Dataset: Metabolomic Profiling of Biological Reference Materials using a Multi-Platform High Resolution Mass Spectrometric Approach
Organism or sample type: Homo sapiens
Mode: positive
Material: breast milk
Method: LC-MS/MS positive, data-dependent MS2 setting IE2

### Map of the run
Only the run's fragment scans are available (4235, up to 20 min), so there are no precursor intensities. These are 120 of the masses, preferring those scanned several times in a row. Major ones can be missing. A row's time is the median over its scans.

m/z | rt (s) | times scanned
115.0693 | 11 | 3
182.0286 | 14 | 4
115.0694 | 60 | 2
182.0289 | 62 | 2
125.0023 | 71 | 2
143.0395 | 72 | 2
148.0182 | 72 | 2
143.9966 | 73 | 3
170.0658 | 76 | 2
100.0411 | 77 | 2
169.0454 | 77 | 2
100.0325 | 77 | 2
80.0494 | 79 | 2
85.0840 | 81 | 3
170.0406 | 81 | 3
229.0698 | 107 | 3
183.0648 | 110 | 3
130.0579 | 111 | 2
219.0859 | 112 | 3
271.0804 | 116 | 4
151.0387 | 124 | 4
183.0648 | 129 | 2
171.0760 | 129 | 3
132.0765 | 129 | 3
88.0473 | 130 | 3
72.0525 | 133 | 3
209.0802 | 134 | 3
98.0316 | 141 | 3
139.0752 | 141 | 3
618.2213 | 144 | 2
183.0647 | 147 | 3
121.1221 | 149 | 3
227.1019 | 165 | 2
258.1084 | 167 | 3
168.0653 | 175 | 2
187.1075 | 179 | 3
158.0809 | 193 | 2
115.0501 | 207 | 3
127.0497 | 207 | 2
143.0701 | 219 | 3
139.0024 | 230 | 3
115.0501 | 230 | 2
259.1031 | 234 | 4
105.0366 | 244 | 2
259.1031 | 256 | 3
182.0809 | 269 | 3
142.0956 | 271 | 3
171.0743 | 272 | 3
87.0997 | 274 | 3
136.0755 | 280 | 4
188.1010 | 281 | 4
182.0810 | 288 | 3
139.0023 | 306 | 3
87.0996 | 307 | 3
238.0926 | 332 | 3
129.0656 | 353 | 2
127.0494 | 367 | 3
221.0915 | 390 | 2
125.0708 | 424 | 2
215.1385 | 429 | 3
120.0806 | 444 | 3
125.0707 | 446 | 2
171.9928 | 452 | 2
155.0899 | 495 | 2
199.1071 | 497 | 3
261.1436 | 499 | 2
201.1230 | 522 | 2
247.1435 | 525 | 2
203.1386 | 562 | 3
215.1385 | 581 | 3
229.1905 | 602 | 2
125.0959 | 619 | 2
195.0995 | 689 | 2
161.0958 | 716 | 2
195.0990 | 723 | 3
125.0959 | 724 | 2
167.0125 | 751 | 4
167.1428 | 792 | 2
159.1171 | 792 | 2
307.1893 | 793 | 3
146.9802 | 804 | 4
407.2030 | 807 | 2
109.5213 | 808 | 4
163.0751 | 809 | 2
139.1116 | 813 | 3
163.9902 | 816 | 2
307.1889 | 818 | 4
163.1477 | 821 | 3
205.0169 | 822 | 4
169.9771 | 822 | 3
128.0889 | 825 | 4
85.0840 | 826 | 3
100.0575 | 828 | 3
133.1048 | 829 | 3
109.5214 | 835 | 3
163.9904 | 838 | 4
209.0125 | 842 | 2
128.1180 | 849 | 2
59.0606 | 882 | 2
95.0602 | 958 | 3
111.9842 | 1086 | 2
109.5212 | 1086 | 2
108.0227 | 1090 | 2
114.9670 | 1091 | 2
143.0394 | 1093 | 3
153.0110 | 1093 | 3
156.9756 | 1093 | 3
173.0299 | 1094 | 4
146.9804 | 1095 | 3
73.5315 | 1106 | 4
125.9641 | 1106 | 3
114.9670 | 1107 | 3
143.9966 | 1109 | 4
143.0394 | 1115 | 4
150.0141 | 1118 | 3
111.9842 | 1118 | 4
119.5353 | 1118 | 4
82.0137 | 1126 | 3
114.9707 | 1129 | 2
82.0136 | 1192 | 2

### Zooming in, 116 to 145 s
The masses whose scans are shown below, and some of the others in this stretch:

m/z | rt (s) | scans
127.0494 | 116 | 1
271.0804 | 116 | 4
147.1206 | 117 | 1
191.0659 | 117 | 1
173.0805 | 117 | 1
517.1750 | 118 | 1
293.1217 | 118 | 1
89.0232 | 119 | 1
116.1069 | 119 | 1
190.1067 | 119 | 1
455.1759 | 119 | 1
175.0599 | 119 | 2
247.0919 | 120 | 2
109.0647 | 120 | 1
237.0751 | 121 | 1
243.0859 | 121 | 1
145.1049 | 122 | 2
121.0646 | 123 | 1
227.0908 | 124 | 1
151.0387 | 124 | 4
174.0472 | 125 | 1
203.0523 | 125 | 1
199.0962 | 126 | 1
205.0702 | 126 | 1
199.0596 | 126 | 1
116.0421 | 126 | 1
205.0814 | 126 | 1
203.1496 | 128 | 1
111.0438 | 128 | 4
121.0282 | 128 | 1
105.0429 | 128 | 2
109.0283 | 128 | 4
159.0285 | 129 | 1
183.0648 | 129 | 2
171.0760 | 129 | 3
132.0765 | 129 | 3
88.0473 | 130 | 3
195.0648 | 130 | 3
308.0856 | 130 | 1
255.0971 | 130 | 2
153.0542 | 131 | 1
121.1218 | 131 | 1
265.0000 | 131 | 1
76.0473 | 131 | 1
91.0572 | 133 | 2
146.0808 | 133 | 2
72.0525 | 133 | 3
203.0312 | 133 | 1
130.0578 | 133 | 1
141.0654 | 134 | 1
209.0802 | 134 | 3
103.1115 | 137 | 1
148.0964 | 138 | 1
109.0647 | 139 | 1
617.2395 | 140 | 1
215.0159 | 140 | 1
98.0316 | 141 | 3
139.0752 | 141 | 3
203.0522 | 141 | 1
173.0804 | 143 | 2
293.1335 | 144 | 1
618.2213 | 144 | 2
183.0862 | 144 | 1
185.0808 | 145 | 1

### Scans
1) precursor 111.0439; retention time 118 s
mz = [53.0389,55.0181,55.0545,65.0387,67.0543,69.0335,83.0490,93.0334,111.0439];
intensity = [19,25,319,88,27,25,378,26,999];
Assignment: Ion formula C6H7O2+; adduct and structure open. Confidence 1.00.
Assigned peaks:
m/z 111.0439 precursor
m/z 93.0334 C6H5O+ (H2O lost)
m/z 83.0490 C5H7O+ (CO lost)
m/z 69.0335 C4H5O+ (C2H2O lost)
m/z 67.0543 C5H7+ (CO2 lost)
m/z 65.0387 C5H5+ (CH2O2 lost)
m/z 55.0545 C4H7+ (C2O2 lost)
m/z 55.0181 C3H3O+ (C3H4O lost)
m/z 53.0389 C4H5+ (C2H2O2 lost)

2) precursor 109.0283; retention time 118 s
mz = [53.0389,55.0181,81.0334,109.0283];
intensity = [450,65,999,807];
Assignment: Ion formula C6H5O2+; adduct and structure open. Confidence 1.00.
Chance of each structure:
1,4-benzoquinone, O=C1C=CC(=O)C=C1 as [M+H]+, p=0.27
5-Hydroxymethyl-2-furancarboxaldehyde, O=Cc1ccc(CO)o1 as [M+H-H2O]+, p=0.10
1,2-Benzoquinone, O=C1C=CC=CC1=O as [M+H]+, p=0.06
none of these, p=0.57
Assigned peaks:
m/z 109.0283 precursor
m/z 81.0334 C5H5O+ (CO lost)
m/z 55.0181 C3H3O+ (C3H2O lost)
m/z 53.0389 C4H5+ (C2O2 lost)

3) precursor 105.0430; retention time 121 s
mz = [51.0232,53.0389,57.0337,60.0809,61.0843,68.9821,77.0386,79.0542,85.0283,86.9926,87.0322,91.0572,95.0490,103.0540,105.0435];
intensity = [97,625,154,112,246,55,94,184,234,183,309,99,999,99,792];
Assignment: Mass differences fit H2O to 87.0322. Small ions: 77.0386 C6H5+, 57.0337 C3H5O+, 53.0389 C4H5+, 51.0232 C4H3+.

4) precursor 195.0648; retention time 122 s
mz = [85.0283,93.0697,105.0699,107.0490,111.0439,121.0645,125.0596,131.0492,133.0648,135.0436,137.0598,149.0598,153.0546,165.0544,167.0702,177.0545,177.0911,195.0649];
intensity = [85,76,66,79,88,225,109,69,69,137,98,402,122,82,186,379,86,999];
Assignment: Ion formula C10H11O4+; adduct and structure open. Confidence 0.99.
Assigned peaks:
m/z 195.0649 precursor
m/z 177.0545 C10H9O3+ (H2O lost)
m/z 167.0702 C9H11O3+ (CO lost)
m/z 165.0544 C9H9O3+ (CH2O lost)
m/z 153.0546 C8H9O3+ (C2H2O lost)
m/z 149.0598 C9H9O2+ (CH2O2 lost)
m/z 137.0598 C8H9O2+ (C2H2O2 lost)
m/z 135.0436 C8H7O2+ (C2H4O2 lost)
m/z 133.0648 C9H9O+ (CH2O3 lost)
m/z 131.0492 C9H7O+ (CH2O2 + H2O lost)
m/z 125.0596 C7H9O2+ (C3H2O2 lost)
m/z 121.0645 C8H9O+ (C2H2O3 lost)
m/z 111.0439 C6H7O2+ (C4H4O2 lost)
m/z 107.0490 C7H7O+ (C3H4O3 lost)
m/z 105.0699 C8H9+ (C2H2O4 lost)
m/z 93.0697 C7H9+
m/z 85.0283 C4H5O2+

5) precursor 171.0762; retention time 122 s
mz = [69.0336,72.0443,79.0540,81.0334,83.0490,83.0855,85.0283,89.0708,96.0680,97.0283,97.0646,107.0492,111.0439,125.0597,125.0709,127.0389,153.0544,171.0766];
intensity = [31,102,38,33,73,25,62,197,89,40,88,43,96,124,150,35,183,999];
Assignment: C7H11N2O3+; most likely C7H10N2O3 as [M+H]+. No structure assigned. Confidence 0.98.
Chance of each structure for C7H10N2O3 [M+H]+:
1-methyl-5-imidazolelactic acid, Cn1cncc1CC(O)C(=O)O, p=0.49
none of these, p=0.51
Assigned peaks:
m/z 171.0766 precursor
m/z 127.0389 C6H7O3+ (CH4N2 lost)
m/z 125.0709 C6H9N2O+ (CH2O2 lost)
m/z 111.0439 C6H7O2+ (CH4N2O lost)
m/z 97.0646 C6H9O+ (CH2N2O2 lost)
m/z 97.0283 C5H5O2+ (C2H6N2O lost)
m/z 89.0708 C3H9N2O+ (C4H2O2 lost)
m/z 85.0283 C4H5O2+ (C3H6N2O lost)
m/z 83.0855 C6H11+ (CN2O3 lost)
m/z 83.0490 C5H7O+ (C2H4N2O2 lost)
m/z 81.0334 C5H5O+ (C2H6N2O2 lost)
m/z 79.0540 C6H7+ (CH4N2O3 lost)
m/z 72.0443 C3H6NO+ (C4H5NO2 lost)
m/z 69.0336 C4H5O+

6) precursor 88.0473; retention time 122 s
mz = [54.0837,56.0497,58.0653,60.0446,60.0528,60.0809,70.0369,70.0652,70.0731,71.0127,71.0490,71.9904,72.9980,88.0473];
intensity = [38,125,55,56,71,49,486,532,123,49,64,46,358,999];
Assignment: Mass differences fit H2O to 70.0369, CO to 60.0528.

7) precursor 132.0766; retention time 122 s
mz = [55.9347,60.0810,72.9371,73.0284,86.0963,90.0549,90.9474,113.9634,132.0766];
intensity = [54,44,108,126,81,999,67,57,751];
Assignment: Tentatively Creatine, CN(CC(=O)O)C(=N)N (C4H9N3O2, [M+H]+). Confidence 0.62. Class: Carboxylic acids and derivatives.
Chance of each structure for C4H9N3O2 [M+H]+:
Creatine, CN(CC(=O)O)C(=N)N, p=0.62
2-carbamimidamidopropanoic acid, CC(NC(=N)N)C(=O)O, p=0.05
none of these, p=0.33
Assigned peaks:
m/z 132.0766 precursor
m/z 90.0549 C3H8NO2+ (CH2N2 lost)
m/z 73.0284 C3H5O2+ (CH5N3 lost)
m/z 60.0810 C3H10N+ (CN2O2 lost)

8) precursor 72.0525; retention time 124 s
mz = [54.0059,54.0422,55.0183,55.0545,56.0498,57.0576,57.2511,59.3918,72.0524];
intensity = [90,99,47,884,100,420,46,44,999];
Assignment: Tentative composition C4H7O+. The selected precursor is its M+1 isotope peak.

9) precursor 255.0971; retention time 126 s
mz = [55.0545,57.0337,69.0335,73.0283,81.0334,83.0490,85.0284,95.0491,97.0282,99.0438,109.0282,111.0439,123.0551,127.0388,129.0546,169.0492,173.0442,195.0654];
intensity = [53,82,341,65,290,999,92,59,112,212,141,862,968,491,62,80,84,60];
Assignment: [M]+ of C11H15N2O5; a weak lead is Nicotinamide riboside, NC(=O)c1ccc[n+](C2OC(CO)C(O)C2O)c1 or something close to it. Confidence 0.63.
Chance of each structure for C11H15N2O5 [M]+:
Nicotinamide riboside, NC(=O)c1ccc[n+](C2OC(CO)C(O)C2O)c1, p=0.26
none of these, p=0.74
Assigned peaks:
m/z 195.0654 C10H11O4+ (CH4N2O lost)
m/z 173.0442 C7H9O5+ (C4H6N2 lost)
m/z 169.0492 C8H9O4+ (C3H6N2O lost)
m/z 129.0546 C6H9O3+
m/z 127.0388 C6H7O3+
m/z 123.0551 C6H7N2O+
m/z 111.0439 C6H7O2+
m/z 109.0282 C6H5O2+
m/z 99.0438 C5H7O2+
m/z 97.0282 C5H5O2+
m/z 95.0491 C6H7O+
m/z 85.0284 C4H5O2+
m/z 83.0490 C5H7O+
m/z 81.0334 C5H5O+
m/z 73.0283 C3H5O2+
m/z 69.0335 C4H5O+
m/z 57.0337 C3H5O+
m/z 55.0545 C4H7+

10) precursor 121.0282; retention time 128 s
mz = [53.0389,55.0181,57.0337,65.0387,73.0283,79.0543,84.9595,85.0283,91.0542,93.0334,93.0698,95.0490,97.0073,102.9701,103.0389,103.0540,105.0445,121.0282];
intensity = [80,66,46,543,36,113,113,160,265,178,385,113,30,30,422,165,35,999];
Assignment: Ion formula C7H5O2+; adduct and structure open.

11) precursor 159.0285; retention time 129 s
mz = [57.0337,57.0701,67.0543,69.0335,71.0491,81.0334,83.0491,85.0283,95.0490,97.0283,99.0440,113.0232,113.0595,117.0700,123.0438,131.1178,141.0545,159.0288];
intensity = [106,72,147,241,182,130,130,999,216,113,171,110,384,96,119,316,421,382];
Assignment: Tentative composition C6H7O5+. Confidence 0.86.
Assigned peaks:
m/z 159.0288 precursor
m/z 113.0232 C5H5O3+ (CH2O2 lost)
m/z 97.0283 C5H5O2+ (CH2O3 lost)
m/z 85.0283 C4H5O2+ (C2H2O3 lost)
m/z 81.0334 C5H5O+ (CH2O4 lost)
m/z 71.0491 C4H7O+ (C2O4 lost)
m/z 69.0335 C4H5O+ (C2H2O4 lost)
m/z 57.0337 C3H5O+

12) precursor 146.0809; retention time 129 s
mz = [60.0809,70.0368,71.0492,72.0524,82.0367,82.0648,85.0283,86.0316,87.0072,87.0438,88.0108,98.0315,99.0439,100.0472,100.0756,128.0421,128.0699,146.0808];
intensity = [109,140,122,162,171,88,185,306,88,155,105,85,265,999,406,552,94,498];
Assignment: C6H12NO3+; most likely C6H11NO3 as [M+H]+. No structure assigned.

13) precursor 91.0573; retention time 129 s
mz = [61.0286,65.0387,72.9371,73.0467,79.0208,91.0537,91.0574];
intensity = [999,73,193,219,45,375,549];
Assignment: Mass differences fit H2O to 73.0467.

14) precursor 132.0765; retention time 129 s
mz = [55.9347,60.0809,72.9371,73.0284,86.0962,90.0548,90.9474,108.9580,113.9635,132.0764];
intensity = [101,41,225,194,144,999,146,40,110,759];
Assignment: [M+H]+ of C4H9N3O2, probably Creatine, CN(CC(=O)O)C(=N)N. Confidence 0.84. Class: Carboxylic acids and derivatives.
Chance of each structure for C4H9N3O2 [M+H]+:
Creatine, CN(CC(=O)O)C(=N)N, p=0.84
none of these, p=0.16
Assigned peaks:
m/z 132.0764 precursor
m/z 90.0548 C3H8NO2+ (CH2N2 lost)
m/z 73.0284 C3H5O2+ (CH5N3 lost)
m/z 60.0809 C3H10N+ (CN2O2 lost)

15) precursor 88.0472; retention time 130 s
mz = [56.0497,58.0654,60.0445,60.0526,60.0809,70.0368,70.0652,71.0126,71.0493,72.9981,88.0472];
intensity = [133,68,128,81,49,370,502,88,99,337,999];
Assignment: Mass differences fit H2O to 70.0368, CO to 60.0526.

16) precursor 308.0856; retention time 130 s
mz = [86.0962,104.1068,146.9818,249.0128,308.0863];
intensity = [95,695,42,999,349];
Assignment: Tentative composition C9H20NNaO7P+. This ion alone may not settle the call. Confidence 0.65.
Assigned peaks:
m/z 308.0863 precursor
m/z 249.0128 C6H11NaO7P+ (C3H9N lost)
m/z 146.9818 C2H5NaO4P+
m/z 104.1068 C5H14NO+
m/z 86.0962 C5H12N+

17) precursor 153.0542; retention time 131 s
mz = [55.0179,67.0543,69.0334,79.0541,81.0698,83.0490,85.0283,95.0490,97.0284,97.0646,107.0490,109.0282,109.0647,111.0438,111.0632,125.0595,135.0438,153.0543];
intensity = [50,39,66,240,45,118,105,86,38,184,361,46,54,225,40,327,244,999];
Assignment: Ion formula C8H9O3+; adduct and structure open. Confidence 1.00.
Assigned peaks:
m/z 153.0543 precursor
m/z 135.0438 C8H7O2+ (H2O lost)
m/z 125.0595 C7H9O2+ (CO lost)
m/z 111.0438 C6H7O2+ (C2H2O lost)
m/z 109.0647 C7H9O+ (CO2 lost)
m/z 109.0282 C6H5O2+ (C2H4O lost)
m/z 107.0490 C7H7O+ (CH2O2 lost)
m/z 97.0646 C6H9O+ (C2O2 lost)
m/z 97.0284 C5H5O2+ (C3H4O lost)
m/z 95.0490 C6H7O+ (C2H2O2 lost)
m/z 85.0283 C4H5O2+ (C4H4O lost)
m/z 83.0490 C5H7O+ (C3H2O2 lost)
m/z 81.0698 C6H9+ (C2O3 lost)
m/z 79.0541 C6H7+ (C2H2O3 lost)
m/z 69.0334 C4H5O+ (C4H4O2 lost)
m/z 67.0543 C5H7+ (C3H2O3 lost)
m/z 55.0179 C3H3O+ (C5H6O2 lost)

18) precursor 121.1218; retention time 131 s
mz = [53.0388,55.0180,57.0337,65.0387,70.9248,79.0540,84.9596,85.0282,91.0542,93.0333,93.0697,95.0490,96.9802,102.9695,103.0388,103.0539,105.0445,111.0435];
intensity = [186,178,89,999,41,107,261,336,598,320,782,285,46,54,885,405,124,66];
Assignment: Ion formula C6H17O2+; adduct and structure open. This ion alone may not settle the call.

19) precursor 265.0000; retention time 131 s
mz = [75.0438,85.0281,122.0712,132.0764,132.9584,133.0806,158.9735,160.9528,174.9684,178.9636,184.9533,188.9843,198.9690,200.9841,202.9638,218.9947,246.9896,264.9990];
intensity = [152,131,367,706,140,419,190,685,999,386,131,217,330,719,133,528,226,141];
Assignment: Reads as inorganic or metal-containing ion. Confidence 0.80.

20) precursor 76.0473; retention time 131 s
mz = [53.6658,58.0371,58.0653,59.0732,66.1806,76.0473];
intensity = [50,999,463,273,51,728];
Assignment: Ion formula C3H7O2+; adduct and structure open. The selected precursor is its M+1 isotope peak.

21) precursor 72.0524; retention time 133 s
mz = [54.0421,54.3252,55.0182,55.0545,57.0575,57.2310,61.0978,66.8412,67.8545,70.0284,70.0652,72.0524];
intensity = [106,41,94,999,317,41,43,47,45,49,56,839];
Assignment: Ion formula C4H7O+; adduct and structure open. The selected precursor is its M+1 isotope peak.

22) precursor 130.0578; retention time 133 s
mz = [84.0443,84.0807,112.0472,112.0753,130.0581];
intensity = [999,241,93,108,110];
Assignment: Small ions: 84.0807 C5H10N+. Often a marker: 84.0807 (lysine or pipecolate immonium); isomers are possible.

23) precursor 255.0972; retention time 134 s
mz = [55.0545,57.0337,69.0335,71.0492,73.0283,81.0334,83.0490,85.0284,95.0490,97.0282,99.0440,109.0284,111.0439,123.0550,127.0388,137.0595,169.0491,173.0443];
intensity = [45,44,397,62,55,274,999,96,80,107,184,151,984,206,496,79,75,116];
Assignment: [M]+ of C11H15N2O5; a weak lead is Nicotinamide riboside, NC(=O)c1ccc[n+](C2OC(CO)C(O)C2O)c1 or something close to it. Confidence 0.63.
Chance of each structure for C11H15N2O5 [M]+:
Nicotinamide riboside, NC(=O)c1ccc[n+](C2OC(CO)C(O)C2O)c1, p=0.26
none of these, p=0.74
Assigned peaks:
m/z 173.0443 C7H9O5+ (C4H6N2 lost)
m/z 169.0491 C8H9O4+ (C3H6N2O lost)
m/z 137.0595 C8H9O2+
m/z 127.0388 C6H7O3+
m/z 123.0550 C6H7N2O+
m/z 111.0439 C6H7O2+
m/z 109.0284 C6H5O2+
m/z 99.0440 C5H7O2+
m/z 97.0282 C5H5O2+
m/z 95.0490 C6H7O+
m/z 85.0284 C4H5O2+
m/z 83.0490 C5H7O+
m/z 81.0334 C5H5O+
m/z 73.0283 C3H5O2+
m/z 71.0492 C4H7O+
m/z 69.0335 C4H5O+
m/z 57.0337 C3H5O+
m/z 55.0545 C4H7+

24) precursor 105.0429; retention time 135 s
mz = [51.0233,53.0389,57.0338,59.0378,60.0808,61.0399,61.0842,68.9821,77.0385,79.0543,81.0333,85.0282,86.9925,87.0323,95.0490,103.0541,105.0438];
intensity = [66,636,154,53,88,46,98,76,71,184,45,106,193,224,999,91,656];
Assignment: Mass differences fit H2O to 87.0323. Small ions: 77.0385 C6H5+, 57.0338 C3H5O+, 53.0389 C4H5+, 51.0233 C4H3+.

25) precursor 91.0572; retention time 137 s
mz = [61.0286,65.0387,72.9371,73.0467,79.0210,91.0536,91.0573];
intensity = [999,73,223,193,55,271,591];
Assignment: Mass differences fit H2O to 73.0467.

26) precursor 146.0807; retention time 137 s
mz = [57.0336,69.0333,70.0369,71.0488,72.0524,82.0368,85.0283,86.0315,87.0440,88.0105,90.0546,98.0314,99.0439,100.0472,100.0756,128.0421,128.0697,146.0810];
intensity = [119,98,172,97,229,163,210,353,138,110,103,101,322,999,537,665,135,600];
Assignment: C6H12NO3+; most likely C6H11NO3 as [M+H]+. No structure assigned.

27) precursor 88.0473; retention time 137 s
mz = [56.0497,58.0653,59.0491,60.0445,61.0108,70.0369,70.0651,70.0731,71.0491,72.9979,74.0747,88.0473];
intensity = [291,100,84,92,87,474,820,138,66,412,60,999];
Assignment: Mass differences fit H2O to 70.0369.

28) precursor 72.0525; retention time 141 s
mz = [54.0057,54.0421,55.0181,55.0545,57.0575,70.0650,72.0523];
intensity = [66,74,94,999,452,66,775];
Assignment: Tentative composition C4H7O+. The selected precursor is its M+1 isotope peak.

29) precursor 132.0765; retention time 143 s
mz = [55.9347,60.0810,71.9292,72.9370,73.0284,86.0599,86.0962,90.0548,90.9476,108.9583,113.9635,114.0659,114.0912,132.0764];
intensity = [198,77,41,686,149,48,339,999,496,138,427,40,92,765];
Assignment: [M+H]+ of C4H9N3O2, probably Creatine, CN(CC(=O)O)C(=N)N.

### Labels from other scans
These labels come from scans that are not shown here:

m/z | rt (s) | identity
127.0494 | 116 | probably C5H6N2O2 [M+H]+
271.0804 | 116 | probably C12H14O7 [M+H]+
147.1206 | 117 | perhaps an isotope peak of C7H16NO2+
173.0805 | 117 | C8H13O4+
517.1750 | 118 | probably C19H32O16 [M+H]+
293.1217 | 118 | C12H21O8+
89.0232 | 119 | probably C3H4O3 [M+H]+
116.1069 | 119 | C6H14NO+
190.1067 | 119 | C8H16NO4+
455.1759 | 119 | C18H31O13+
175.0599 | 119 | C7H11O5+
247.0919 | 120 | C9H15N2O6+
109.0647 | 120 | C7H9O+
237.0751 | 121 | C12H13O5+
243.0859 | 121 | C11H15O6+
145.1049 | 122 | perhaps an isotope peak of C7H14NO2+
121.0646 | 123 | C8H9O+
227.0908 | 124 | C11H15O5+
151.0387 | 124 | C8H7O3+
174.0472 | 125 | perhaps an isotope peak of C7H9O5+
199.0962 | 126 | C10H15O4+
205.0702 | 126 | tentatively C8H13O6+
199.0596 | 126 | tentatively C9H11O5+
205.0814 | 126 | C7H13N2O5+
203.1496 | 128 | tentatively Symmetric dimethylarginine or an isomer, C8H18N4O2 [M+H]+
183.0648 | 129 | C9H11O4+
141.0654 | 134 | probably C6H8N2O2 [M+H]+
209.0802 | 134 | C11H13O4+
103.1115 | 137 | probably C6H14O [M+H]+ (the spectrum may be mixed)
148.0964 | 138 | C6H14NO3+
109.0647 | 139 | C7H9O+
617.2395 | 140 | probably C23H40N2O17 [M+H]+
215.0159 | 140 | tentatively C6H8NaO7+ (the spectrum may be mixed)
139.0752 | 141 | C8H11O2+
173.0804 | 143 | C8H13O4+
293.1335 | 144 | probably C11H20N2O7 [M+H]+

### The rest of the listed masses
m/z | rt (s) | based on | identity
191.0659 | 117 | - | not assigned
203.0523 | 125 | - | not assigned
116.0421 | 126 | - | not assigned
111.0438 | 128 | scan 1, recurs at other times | C6H7O2+ (perhaps background, or a peak's tail)
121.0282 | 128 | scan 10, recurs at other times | probably C7H5O2+ (perhaps background, or a peak's tail)
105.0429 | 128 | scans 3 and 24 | not assigned
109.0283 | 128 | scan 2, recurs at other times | C6H5O2+ (perhaps background, or a peak's tail)
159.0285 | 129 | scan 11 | tentatively C6H7O5+
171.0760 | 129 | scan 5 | probably C7H10N2O3 [M+H]+
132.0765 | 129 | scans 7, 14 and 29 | likely Creatine, C4H9N3O2 [M+H]+
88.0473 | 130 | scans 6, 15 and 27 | not assigned
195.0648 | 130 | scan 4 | C10H11O4+
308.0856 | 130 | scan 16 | tentatively C9H20NNaO7P+
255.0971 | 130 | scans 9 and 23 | tentatively Nicotinamide riboside or an isomer, C11H15N2O5 [M]+
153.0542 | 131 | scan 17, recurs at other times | C8H9O3+ (perhaps background, or a peak's tail)
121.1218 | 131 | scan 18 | probably C6H17O2+
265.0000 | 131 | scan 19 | probably an inorganic or metal-containing ion
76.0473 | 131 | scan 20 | perhaps an isotope peak of C3H7O2+
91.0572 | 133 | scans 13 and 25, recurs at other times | not assigned (perhaps background, or a peak's tail)
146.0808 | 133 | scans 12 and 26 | probably C6H11NO3 [M+H]+
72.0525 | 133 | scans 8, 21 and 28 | perhaps an isotope peak of C4H7O+
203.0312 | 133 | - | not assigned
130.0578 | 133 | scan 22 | not assigned
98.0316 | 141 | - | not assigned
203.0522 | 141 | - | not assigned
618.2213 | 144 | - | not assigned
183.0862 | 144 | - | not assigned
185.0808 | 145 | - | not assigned